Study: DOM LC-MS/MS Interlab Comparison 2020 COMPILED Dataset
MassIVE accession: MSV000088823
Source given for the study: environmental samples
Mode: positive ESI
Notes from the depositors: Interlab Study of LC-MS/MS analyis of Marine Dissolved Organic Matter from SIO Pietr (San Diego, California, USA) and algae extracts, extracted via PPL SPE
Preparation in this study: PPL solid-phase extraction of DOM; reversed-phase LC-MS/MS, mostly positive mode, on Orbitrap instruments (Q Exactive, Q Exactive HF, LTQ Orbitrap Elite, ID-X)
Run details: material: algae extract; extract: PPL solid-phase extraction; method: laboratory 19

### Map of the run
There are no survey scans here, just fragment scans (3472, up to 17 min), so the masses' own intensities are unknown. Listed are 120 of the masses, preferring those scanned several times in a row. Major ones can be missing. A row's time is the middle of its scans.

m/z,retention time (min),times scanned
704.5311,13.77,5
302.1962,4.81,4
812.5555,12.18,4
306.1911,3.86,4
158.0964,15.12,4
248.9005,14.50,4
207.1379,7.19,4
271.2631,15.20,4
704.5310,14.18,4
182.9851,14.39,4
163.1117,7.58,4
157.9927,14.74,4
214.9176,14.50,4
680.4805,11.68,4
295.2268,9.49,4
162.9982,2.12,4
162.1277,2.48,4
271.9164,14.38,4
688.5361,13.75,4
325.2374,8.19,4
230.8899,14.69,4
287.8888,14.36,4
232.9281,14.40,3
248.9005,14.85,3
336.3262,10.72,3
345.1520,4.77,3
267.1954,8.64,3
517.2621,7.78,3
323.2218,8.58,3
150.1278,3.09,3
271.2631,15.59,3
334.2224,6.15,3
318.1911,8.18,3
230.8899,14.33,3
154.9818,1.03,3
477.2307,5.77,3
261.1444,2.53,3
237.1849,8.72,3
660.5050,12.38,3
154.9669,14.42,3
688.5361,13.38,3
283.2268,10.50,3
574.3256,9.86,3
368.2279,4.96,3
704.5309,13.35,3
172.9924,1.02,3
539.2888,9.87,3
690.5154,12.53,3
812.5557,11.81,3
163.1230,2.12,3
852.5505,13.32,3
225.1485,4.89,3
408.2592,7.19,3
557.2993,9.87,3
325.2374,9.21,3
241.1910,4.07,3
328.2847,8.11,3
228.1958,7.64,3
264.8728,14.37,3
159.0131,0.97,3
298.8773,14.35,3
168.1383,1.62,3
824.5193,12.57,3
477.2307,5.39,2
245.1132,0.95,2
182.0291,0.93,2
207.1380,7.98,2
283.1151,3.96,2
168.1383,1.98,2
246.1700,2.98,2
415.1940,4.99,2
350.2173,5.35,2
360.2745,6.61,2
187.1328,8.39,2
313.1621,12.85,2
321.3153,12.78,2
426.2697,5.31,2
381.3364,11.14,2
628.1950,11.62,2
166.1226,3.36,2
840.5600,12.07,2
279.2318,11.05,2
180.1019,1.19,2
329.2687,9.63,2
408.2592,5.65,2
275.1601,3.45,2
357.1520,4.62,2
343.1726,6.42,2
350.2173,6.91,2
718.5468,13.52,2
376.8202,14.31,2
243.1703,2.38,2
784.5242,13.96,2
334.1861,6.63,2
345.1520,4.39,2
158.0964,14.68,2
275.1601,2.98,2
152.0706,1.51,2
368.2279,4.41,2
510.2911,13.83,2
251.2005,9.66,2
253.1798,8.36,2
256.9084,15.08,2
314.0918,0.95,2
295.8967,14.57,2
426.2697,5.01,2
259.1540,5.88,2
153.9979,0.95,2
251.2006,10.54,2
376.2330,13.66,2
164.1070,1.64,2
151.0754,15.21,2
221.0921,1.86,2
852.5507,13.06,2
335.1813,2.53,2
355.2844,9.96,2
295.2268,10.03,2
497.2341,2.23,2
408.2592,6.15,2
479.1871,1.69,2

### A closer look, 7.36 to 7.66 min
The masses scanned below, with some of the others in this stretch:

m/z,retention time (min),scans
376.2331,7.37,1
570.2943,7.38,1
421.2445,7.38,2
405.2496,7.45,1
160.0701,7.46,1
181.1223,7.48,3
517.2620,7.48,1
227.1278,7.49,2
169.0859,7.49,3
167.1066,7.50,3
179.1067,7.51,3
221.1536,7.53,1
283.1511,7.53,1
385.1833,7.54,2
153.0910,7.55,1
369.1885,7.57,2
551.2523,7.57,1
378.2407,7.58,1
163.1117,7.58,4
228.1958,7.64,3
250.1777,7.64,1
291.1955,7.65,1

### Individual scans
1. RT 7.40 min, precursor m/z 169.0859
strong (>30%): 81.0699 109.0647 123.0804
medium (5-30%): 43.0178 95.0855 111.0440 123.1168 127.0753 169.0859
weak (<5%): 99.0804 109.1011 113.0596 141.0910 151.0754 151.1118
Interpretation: Ion formula C9H13O3+; adduct and structure open. Confidence 1.00.
Peak formulas, by exact mass:
43.0178 C2H3O+
81.0699 C6H9+ (loss of C3H4O3)
95.0855 C7H11+ (loss of C2H2O3)
99.0804 C6H11O+ (loss of C3H2O2)
109.0647 C7H9O+ (loss of C2H4O2)
111.0440 C6H7O2+ (loss of C3H6O)
127.0753 C7H11O2+ (loss of C2H2O)
141.0910 C8H13O2+ (loss of CO)
151.0754 C9H11O2+ (loss of H2O)
169.0859 C9H13O3+ (precursor)

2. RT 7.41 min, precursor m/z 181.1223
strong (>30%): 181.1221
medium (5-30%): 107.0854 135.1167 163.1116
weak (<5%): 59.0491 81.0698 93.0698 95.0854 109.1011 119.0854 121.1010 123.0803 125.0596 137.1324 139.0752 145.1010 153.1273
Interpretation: Level 2: Dihydroactinidiolide | C11H16O2 | [M+H]+ | CC1(C)CCCC2(C)OC(=O)C=C12.
Peak formulas, by exact mass:
59.0491 C3H7O+
81.0698 C6H9+
93.0698 C7H9+ (loss of C4H8O2)
95.0854 C7H11+ (loss of C4H6O2)
107.0854 C8H11+ (loss of C3H6O2)
109.1011 C8H13+ (loss of C3H4O2)
119.0854 C9H11+ (loss of C2H6O2)
125.0596 C7H9O2+ (loss of C4H8)
135.1167 C10H15+ (loss of CH2O2)
137.1324 C10H17+ (loss of CO2)
139.0752 C8H11O2+ (loss of C3H6)
145.1010 C11H13+ (loss of 2 H2O)
153.1273 C10H17O+ (loss of CO)
163.1116 C11H15O+ (loss of H2O)
181.1221 C11H17O2+ (precursor)

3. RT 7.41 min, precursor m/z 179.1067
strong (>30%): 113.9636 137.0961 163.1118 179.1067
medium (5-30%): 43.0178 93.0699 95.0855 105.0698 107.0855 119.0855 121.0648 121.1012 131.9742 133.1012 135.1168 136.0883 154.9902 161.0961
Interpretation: Ion formula C11H15O2+; adduct and structure open. Confidence 0.97.
Peak formulas, by exact mass:
43.0178 C2H3O+
93.0699 C7H9+ (loss of C4H6O2)
95.0855 C7H11+ (loss of C4H4O2)
105.0698 C8H9+ (loss of C3H6O2)
107.0855 C8H11+ (loss of C3H4O2)
119.0855 C9H11+ (loss of C2H4O2)
121.0648 C8H9O+ (loss of C3H6O)
133.1012 C10H13+ (loss of CH2O2)
135.1168 C10H15+ (loss of CO2)
136.0883 C9H12O+•
161.0961 C11H13O+ (loss of H2O)
179.1067 C11H15O2+ (precursor)

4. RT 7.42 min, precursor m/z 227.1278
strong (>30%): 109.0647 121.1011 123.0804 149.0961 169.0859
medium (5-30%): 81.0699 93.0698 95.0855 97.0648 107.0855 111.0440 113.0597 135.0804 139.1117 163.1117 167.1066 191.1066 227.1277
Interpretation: Likely formula C12H18O4 ([M+H]+, ion C12H19O4+). Confidence 0.83.
Peak formulas, by exact mass:
81.0699 C6H9+
93.0698 C7H9+
95.0855 C7H11+
97.0648 C6H9O+
107.0855 C8H11+
109.0647 C7H9O+
111.0440 C6H7O2+
113.0597 C6H9O2+
135.0804 C9H11O+ (loss of C3H8O3)
139.1117 C9H15O+ (loss of C3H4O3)
149.0961 C10H13O+ (loss of C2H6O3)
163.1117 C11H15O+ (loss of CH2O2 + H2O)
167.1066 C10H15O2+ (loss of C2H4O2)
169.0859 C9H13O3+ (loss of C3H6O)
191.1066 C12H15O2+ (loss of 2 H2O)
227.1277 C12H19O4+ (precursor)

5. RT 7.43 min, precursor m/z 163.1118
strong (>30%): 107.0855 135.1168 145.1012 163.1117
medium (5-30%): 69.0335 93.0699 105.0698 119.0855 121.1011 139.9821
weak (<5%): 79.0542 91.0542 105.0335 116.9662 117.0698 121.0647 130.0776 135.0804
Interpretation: Ion formula C11H15O+; adduct and structure open. Confidence 1.00.
Peak formulas, by exact mass:
69.0335 C4H5O+ (loss of C7H10)
79.0542 C6H7+ (loss of C5H8O)
91.0542 C7H7+ (loss of C4H8O)
93.0699 C7H9+ (loss of C4H6O)
105.0335 C7H5O+ (loss of C4H10)
105.0698 C8H9+ (loss of C3H6O)
107.0855 C8H11+ (loss of C3H4O)
117.0698 C9H9+ (loss of C2H6O)
119.0855 C9H11+ (loss of C2H4O)
121.0647 C8H9O+ (loss of C3H6)
135.0804 C9H11O+ (loss of C2H4)
135.1168 C10H15+ (loss of CO)
145.1012 C11H13+ (loss of H2O)
163.1117 C11H15O+ (precursor)

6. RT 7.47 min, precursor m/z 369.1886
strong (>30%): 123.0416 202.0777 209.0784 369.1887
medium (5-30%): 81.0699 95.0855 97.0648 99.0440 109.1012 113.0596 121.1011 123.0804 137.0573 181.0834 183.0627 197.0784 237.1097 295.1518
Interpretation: Likely formula C17H30O7 ([M+Na]+, ion C17H30NaO7+). This scan alone may not settle the call. Confidence 0.79.
Peak formulas, by exact mass:
81.0699 C6H9+
95.0855 C7H11+
97.0648 C6H9O+
99.0440 C5H7O2+
109.1012 C8H13+
113.0596 C6H9O2+
123.0416 C5H8NaO2+
137.0573 C6H10NaO2+
181.0834 C8H14NaO3+
183.0627 C7H12NaO4+
197.0784 C8H14NaO4+
209.0784 C9H14NaO4+
237.1097 C11H18NaO4+
295.1518 C14H24NaO5+ (loss of C3H6O2)
369.1887 C17H30NaO7+ (precursor)

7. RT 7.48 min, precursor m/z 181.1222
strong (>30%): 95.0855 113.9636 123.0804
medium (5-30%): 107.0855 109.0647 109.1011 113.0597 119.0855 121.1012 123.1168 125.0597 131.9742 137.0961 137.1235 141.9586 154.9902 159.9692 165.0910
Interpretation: Ion formula C11H17O2+; adduct and structure open. This scan alone may not settle the call. Confidence 0.98.
Peak formulas, by exact mass:
95.0855 C7H11+ (loss of C4H6O2)
107.0855 C8H11+ (loss of C3H6O2)
109.0647 C7H9O+ (loss of C4H8O)
109.1011 C8H13+ (loss of C3H4O2)
113.0597 C6H9O2+ (loss of C5H8)
119.0855 C9H11+ (loss of C2H6O2)
125.0597 C7H9O2+ (loss of C4H8)
165.0910 C10H13O2+ (loss of CH4)

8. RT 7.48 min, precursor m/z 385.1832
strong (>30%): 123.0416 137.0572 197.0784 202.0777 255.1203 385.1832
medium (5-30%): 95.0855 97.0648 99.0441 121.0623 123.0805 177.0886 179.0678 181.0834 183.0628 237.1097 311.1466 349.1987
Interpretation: Ion formula probably C17H30NaO8+. Confidence 0.62.
Peak formulas, by exact mass:
95.0855 C7H11+
97.0648 C6H9O+
99.0441 C5H7O2+
121.0623 C6H10NaO+
123.0416 C5H8NaO2+
137.0572 C6H10NaO2+
177.0886 C9H14NaO2+
179.0678 C8H12NaO3+
181.0834 C8H14NaO3+
183.0628 C7H12NaO4+
197.0784 C8H14NaO4+
237.1097 C11H18NaO4+
255.1203 C11H20NaO5+
311.1466 C14H24NaO6+ (loss of C3H6O2)
385.1832 C17H30NaO8+ (precursor)

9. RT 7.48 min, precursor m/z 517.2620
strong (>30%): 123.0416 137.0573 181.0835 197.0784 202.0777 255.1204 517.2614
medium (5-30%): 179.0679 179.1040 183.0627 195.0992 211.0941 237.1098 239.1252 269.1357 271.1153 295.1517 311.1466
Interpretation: Formula candidates: C23H42NaO11+ 0.34. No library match.

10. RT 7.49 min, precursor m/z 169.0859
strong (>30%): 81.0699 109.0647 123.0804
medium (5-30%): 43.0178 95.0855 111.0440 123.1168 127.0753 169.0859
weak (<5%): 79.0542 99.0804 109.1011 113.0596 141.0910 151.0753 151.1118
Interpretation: Ion formula C9H13O3+; adduct and structure open. Confidence 1.00.
Peak formulas, by exact mass:
43.0178 C2H3O+
81.0699 C6H9+ (loss of C3H4O3)
95.0855 C7H11+ (loss of C2H2O3)
99.0804 C6H11O+ (loss of C3H2O2)
109.0647 C7H9O+ (loss of C2H4O2)
111.0440 C6H7O2+ (loss of C3H6O)
127.0753 C7H11O2+ (loss of C2H2O)
141.0910 C8H13O2+ (loss of CO)
151.0753 C9H11O2+ (loss of H2O)
169.0859 C9H13O3+ (precursor)

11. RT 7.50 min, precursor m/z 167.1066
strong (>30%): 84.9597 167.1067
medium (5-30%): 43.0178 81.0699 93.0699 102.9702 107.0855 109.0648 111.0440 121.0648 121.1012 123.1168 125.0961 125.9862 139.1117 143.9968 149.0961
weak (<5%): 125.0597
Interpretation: Ion formula C10H15O2+; adduct and structure open. Much of the strong signal is not assigned to this ion.

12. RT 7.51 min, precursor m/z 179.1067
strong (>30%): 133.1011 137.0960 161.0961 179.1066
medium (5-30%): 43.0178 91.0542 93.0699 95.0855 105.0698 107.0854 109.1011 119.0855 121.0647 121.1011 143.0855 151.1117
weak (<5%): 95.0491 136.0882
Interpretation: Ion formula C11H15O2+; adduct and structure open. Confidence 1.00. Likely class: Organooxygen compounds.
Peak formulas, by exact mass:
43.0178 C2H3O+
91.0542 C7H7+ (loss of C4H8O2)
93.0699 C7H9+ (loss of C4H6O2)
95.0491 C6H7O+ (loss of C5H8O)
95.0855 C7H11+ (loss of C4H4O2)
105.0698 C8H9+ (loss of C3H6O2)
107.0854 C8H11+ (loss of C3H4O2)
109.1011 C8H13+ (loss of C3H2O2)
119.0855 C9H11+ (loss of C2H4O2)
121.0647 C8H9O+ (loss of C3H6O)
133.1011 C10H13+ (loss of CH2O2)
136.0882 C9H12O+•
143.0855 C11H11+ (loss of 2 H2O)
151.1117 C10H15O+ (loss of CO)
161.0961 C11H13O+ (loss of H2O)
179.1066 C11H15O2+ (precursor)

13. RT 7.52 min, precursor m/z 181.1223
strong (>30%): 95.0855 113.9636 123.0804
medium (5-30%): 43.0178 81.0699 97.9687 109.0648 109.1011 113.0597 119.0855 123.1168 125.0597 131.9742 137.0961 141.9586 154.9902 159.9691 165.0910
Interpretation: Ion formula C11H17O2+; adduct and structure open. This scan alone may not settle the call. Confidence 0.98.
Peak formulas, by exact mass:
43.0178 C2H3O+
81.0699 C6H9+
95.0855 C7H11+ (loss of C4H6O2)
109.0648 C7H9O+ (loss of C4H8O)
109.1011 C8H13+ (loss of C3H4O2)
113.0597 C6H9O2+ (loss of C5H8)
119.0855 C9H11+ (loss of C2H6O2)
125.0597 C7H9O2+ (loss of C4H8)
165.0910 C10H13O2+ (loss of CH4)

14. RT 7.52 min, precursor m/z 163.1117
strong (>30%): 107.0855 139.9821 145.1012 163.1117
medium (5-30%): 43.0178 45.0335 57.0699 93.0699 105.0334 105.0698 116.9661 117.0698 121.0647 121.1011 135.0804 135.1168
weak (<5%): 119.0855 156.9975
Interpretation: Ion formula probably C11H15O+. Confidence 0.84.
Peak formulas, by exact mass:
43.0178 C2H3O+
45.0335 C2H5O+
57.0699 C4H9+
93.0699 C7H9+ (loss of C4H6O)
105.0334 C7H5O+ (loss of C4H10)
105.0698 C8H9+ (loss of C3H6O)
107.0855 C8H11+ (loss of C3H4O)
117.0698 C9H9+ (loss of C2H6O)
119.0855 C9H11+ (loss of C2H4O)
121.0647 C8H9O+ (loss of C3H6)
135.0804 C9H11O+ (loss of C2H4)
135.1168 C10H15+ (loss of CO)
145.1012 C11H13+ (loss of H2O)
163.1117 C11H15O+ (precursor)

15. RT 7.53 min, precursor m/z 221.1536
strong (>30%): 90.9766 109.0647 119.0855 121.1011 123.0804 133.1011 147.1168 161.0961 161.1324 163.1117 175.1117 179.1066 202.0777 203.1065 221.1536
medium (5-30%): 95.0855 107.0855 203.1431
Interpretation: Ion formula C14H21O2+; adduct and structure open. Confidence 1.00.
Peak formulas, by exact mass:
95.0855 C7H11+
107.0855 C8H11+
109.0647 C7H9O+
119.0855 C9H11+
133.1011 C10H13+ (loss of C4H8O2)
147.1168 C11H15+ (loss of C3H6O2)
161.0961 C11H13O+ (loss of C3H8O)
161.1324 C12H17+ (loss of C2H4O2)
163.1117 C11H15O+ (loss of C3H6O)
175.1117 C12H15O+ (loss of C2H6O)
179.1066 C11H15O2+ (loss of C3H6)
203.1431 C14H19O+ (loss of H2O)
221.1536 C14H21O2+ (precursor)

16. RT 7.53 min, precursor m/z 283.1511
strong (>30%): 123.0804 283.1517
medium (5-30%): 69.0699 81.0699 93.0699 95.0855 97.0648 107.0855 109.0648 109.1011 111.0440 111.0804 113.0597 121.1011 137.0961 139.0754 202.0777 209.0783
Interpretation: Ion formula probably C13H24NaO5+. This ion alone may not settle the call. Confidence 0.78.
Peak formulas, by exact mass:
69.0699 C5H9+
81.0699 C6H9+
93.0699 C7H9+
95.0855 C7H11+
97.0648 C6H9O+
107.0855 C8H11+
109.0648 C7H9O+
109.1011 C8H13+
111.0440 C6H7O2+
111.0804 C7H11O+
113.0597 C6H9O2+
139.0754 C8H11O2+
209.0783 C9H14NaO4+ (loss of C4H10O)
283.1517 C13H24NaO5+ (precursor)

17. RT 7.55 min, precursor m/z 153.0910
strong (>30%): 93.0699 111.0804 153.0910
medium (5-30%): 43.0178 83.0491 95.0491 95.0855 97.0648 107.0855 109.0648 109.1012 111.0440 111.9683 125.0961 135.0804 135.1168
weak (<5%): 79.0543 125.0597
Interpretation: Ion formula C9H13O2+; adduct and structure open. Confidence 0.99.
Peak formulas, by exact mass:
43.0178 C2H3O+
79.0543 C6H7+ (loss of C3H6O2)
83.0491 C5H7O+ (loss of C4H6O)
93.0699 C7H9+ (loss of C2H4O2)
95.0491 C6H7O+ (loss of C3H6O)
95.0855 C7H11+ (loss of C2H2O2)
97.0648 C6H9O+ (loss of C3H4O)
107.0855 C8H11+ (loss of CH2O2)
109.0648 C7H9O+ (loss of C2H4O)
109.1012 C8H13+ (loss of CO2)
111.0440 C6H7O2+ (loss of C3H6)
111.0804 C7H11O+ (loss of C2H2O)
125.0597 C7H9O2+ (loss of C2H4)
135.0804 C9H11O+ (loss of H2O)
153.0910 C9H13O2+ (precursor)

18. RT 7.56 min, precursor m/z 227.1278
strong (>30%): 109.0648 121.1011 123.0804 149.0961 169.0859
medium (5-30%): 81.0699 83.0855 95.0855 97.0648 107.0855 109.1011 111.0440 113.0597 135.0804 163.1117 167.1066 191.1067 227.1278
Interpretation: Likely formula C12H18O4 ([M+H]+, ion C12H19O4+). Confidence 0.84.
Peak formulas, by exact mass:
81.0699 C6H9+
83.0855 C6H11+
95.0855 C7H11+
97.0648 C6H9O+
107.0855 C8H11+
109.0648 C7H9O+
109.1011 C8H13+
111.0440 C6H7O2+
113.0597 C6H9O2+
135.0804 C9H11O+ (loss of C3H8O3)
149.0961 C10H13O+ (loss of C2H6O3)
163.1117 C11H15O+ (loss of CH2O2 + H2O)
167.1066 C10H15O2+ (loss of C2H4O2)
169.0859 C9H13O3+ (loss of C3H6O)
191.1067 C12H15O2+ (loss of 2 H2O)
227.1278 C12H19O4+ (precursor)

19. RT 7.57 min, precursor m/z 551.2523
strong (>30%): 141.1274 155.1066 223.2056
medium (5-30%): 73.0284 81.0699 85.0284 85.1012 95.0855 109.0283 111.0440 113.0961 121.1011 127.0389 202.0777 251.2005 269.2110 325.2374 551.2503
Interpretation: Fragments with one fitting formula: 155.1066 C9H15O2+, 141.1274 C9H17O+, 127.0389 C6H7O3+, 113.0961 C7H13O+, 111.0440 C6H7O2+, 109.0283 C6H5O2+, 95.0855 C7H11+, 85.1012 C6H13+, 85.0284 C4H5O2+, 81.0699 C6H9+, 73.0284 C3H5O2+. Formula candidates: C25H43O11S+ 0.09. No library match.

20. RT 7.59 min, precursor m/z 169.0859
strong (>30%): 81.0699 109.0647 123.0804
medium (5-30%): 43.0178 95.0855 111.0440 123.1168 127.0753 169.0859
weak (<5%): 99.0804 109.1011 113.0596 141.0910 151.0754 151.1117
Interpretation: Ion formula C9H13O3+; adduct and structure open. Confidence 1.00.
Peak formulas, by exact mass:
43.0178 C2H3O+
81.0699 C6H9+ (loss of C3H4O3)
95.0855 C7H11+ (loss of C2H2O3)
99.0804 C6H11O+ (loss of C3H2O2)
109.0647 C7H9O+ (loss of C2H4O2)
111.0440 C6H7O2+ (loss of C3H6O)
127.0753 C7H11O2+ (loss of C2H2O)
141.0910 C8H13O2+ (loss of CO)
169.0859 C9H13O3+ (precursor)

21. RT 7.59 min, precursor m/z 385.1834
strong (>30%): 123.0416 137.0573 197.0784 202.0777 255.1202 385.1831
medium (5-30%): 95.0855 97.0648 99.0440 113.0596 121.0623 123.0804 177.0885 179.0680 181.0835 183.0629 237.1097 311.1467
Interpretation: Ion formula probably C17H30NaO8+. Confidence 0.62.
Peak formulas, by exact mass:
95.0855 C7H11+
97.0648 C6H9O+
99.0440 C5H7O2+
113.0596 C6H9O2+
121.0623 C6H10NaO+
123.0416 C5H8NaO2+
137.0573 C6H10NaO2+
177.0885 C9H14NaO2+
179.0680 C8H12NaO3+
181.0835 C8H14NaO3+
183.0629 C7H12NaO4+
197.0784 C8H14NaO4+
237.1097 C11H18NaO4+
255.1202 C11H20NaO5+
311.1467 C14H24NaO6+ (loss of C3H6O2)
385.1831 C17H30NaO8+ (precursor)

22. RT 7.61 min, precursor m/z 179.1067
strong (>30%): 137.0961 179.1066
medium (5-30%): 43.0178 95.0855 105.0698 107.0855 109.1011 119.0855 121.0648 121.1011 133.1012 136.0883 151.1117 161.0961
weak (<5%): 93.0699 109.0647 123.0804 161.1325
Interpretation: Ion formula C11H15O2+; adduct and structure open. Confidence 1.00. Likely class: Organooxygen compounds.
Peak formulas, by exact mass:
43.0178 C2H3O+
93.0699 C7H9+ (loss of C4H6O2)
95.0855 C7H11+ (loss of C4H4O2)
105.0698 C8H9+ (loss of C3H6O2)
107.0855 C8H11+ (loss of C3H4O2)
109.0647 C7H9O+ (loss of C4H6O)
109.1011 C8H13+ (loss of C3H2O2)
119.0855 C9H11+ (loss of C2H4O2)
121.0648 C8H9O+ (loss of C3H6O)
133.1012 C10H13+ (loss of CH2O2)
151.1117 C10H15O+ (loss of CO)
161.0961 C11H13O+ (loss of H2O)
179.1066 C11H15O2+ (precursor)

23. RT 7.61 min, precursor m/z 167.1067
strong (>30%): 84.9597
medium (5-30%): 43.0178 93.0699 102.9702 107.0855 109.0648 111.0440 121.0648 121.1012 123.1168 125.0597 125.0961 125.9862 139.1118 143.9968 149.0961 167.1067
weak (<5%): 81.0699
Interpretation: Ion formula C10H15O2+; adduct and structure open. Much of the strong signal is not assigned to this ion.

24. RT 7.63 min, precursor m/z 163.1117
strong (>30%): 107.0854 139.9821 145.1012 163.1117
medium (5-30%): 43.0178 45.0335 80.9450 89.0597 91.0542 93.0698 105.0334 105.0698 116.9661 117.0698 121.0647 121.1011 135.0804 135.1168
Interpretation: Ion formula probably C11H15O+. Confidence 0.84.
Peak formulas, by exact mass:
43.0178 C2H3O+
45.0335 C2H5O+
91.0542 C7H7+ (loss of C4H8O)
93.0698 C7H9+ (loss of C4H6O)
105.0334 C7H5O+ (loss of C4H10)
105.0698 C8H9+ (loss of C3H6O)
107.0854 C8H11+ (loss of C3H4O)
117.0698 C9H9+ (loss of C2H6O)
121.0647 C8H9O+ (loss of C3H6)
135.0804 C9H11O+ (loss of C2H4)
135.1168 C10H15+ (loss of CO)
145.1012 C11H13+ (loss of H2O)
163.1117 C11H15O+ (precursor)

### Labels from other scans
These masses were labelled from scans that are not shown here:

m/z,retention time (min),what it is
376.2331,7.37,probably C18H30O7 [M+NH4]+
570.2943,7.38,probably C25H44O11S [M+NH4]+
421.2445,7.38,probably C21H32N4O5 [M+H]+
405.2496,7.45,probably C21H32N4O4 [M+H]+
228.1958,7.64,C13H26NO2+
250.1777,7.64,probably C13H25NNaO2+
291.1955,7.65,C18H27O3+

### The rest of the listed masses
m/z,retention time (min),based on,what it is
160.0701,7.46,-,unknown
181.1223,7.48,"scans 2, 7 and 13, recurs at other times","putatively Dihydroactinidiolide, C11H16O2 [M+H]+ (perhaps background, or a peak's tail)"
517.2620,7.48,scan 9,unknown
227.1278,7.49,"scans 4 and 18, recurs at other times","probably C12H18O4 [M+H]+ (perhaps background, or a peak's tail)"
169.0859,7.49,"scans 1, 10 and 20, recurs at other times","C9H13O3+ (perhaps background, or a peak's tail)"
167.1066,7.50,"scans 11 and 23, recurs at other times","probably C10H15O2+ (the spectrum may be mixed) (perhaps background, or a peak's tail)"
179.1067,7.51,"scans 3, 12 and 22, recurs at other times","C11H15O2+ (perhaps background, or a peak's tail)"
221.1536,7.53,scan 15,C14H21O2+
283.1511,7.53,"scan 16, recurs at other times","tentatively C13H24NaO5+ (perhaps background, or a peak's tail)"
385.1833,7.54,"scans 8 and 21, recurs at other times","tentatively C17H30NaO8+ (perhaps background, or a peak's tail)"
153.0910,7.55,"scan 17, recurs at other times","C9H13O2+ (perhaps background, or a peak's tail)"
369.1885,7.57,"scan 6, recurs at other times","probably C17H30O7 [M+Na]+ (perhaps background, or a peak's tail)"
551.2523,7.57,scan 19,unknown
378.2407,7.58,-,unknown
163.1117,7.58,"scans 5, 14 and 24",C11H15O+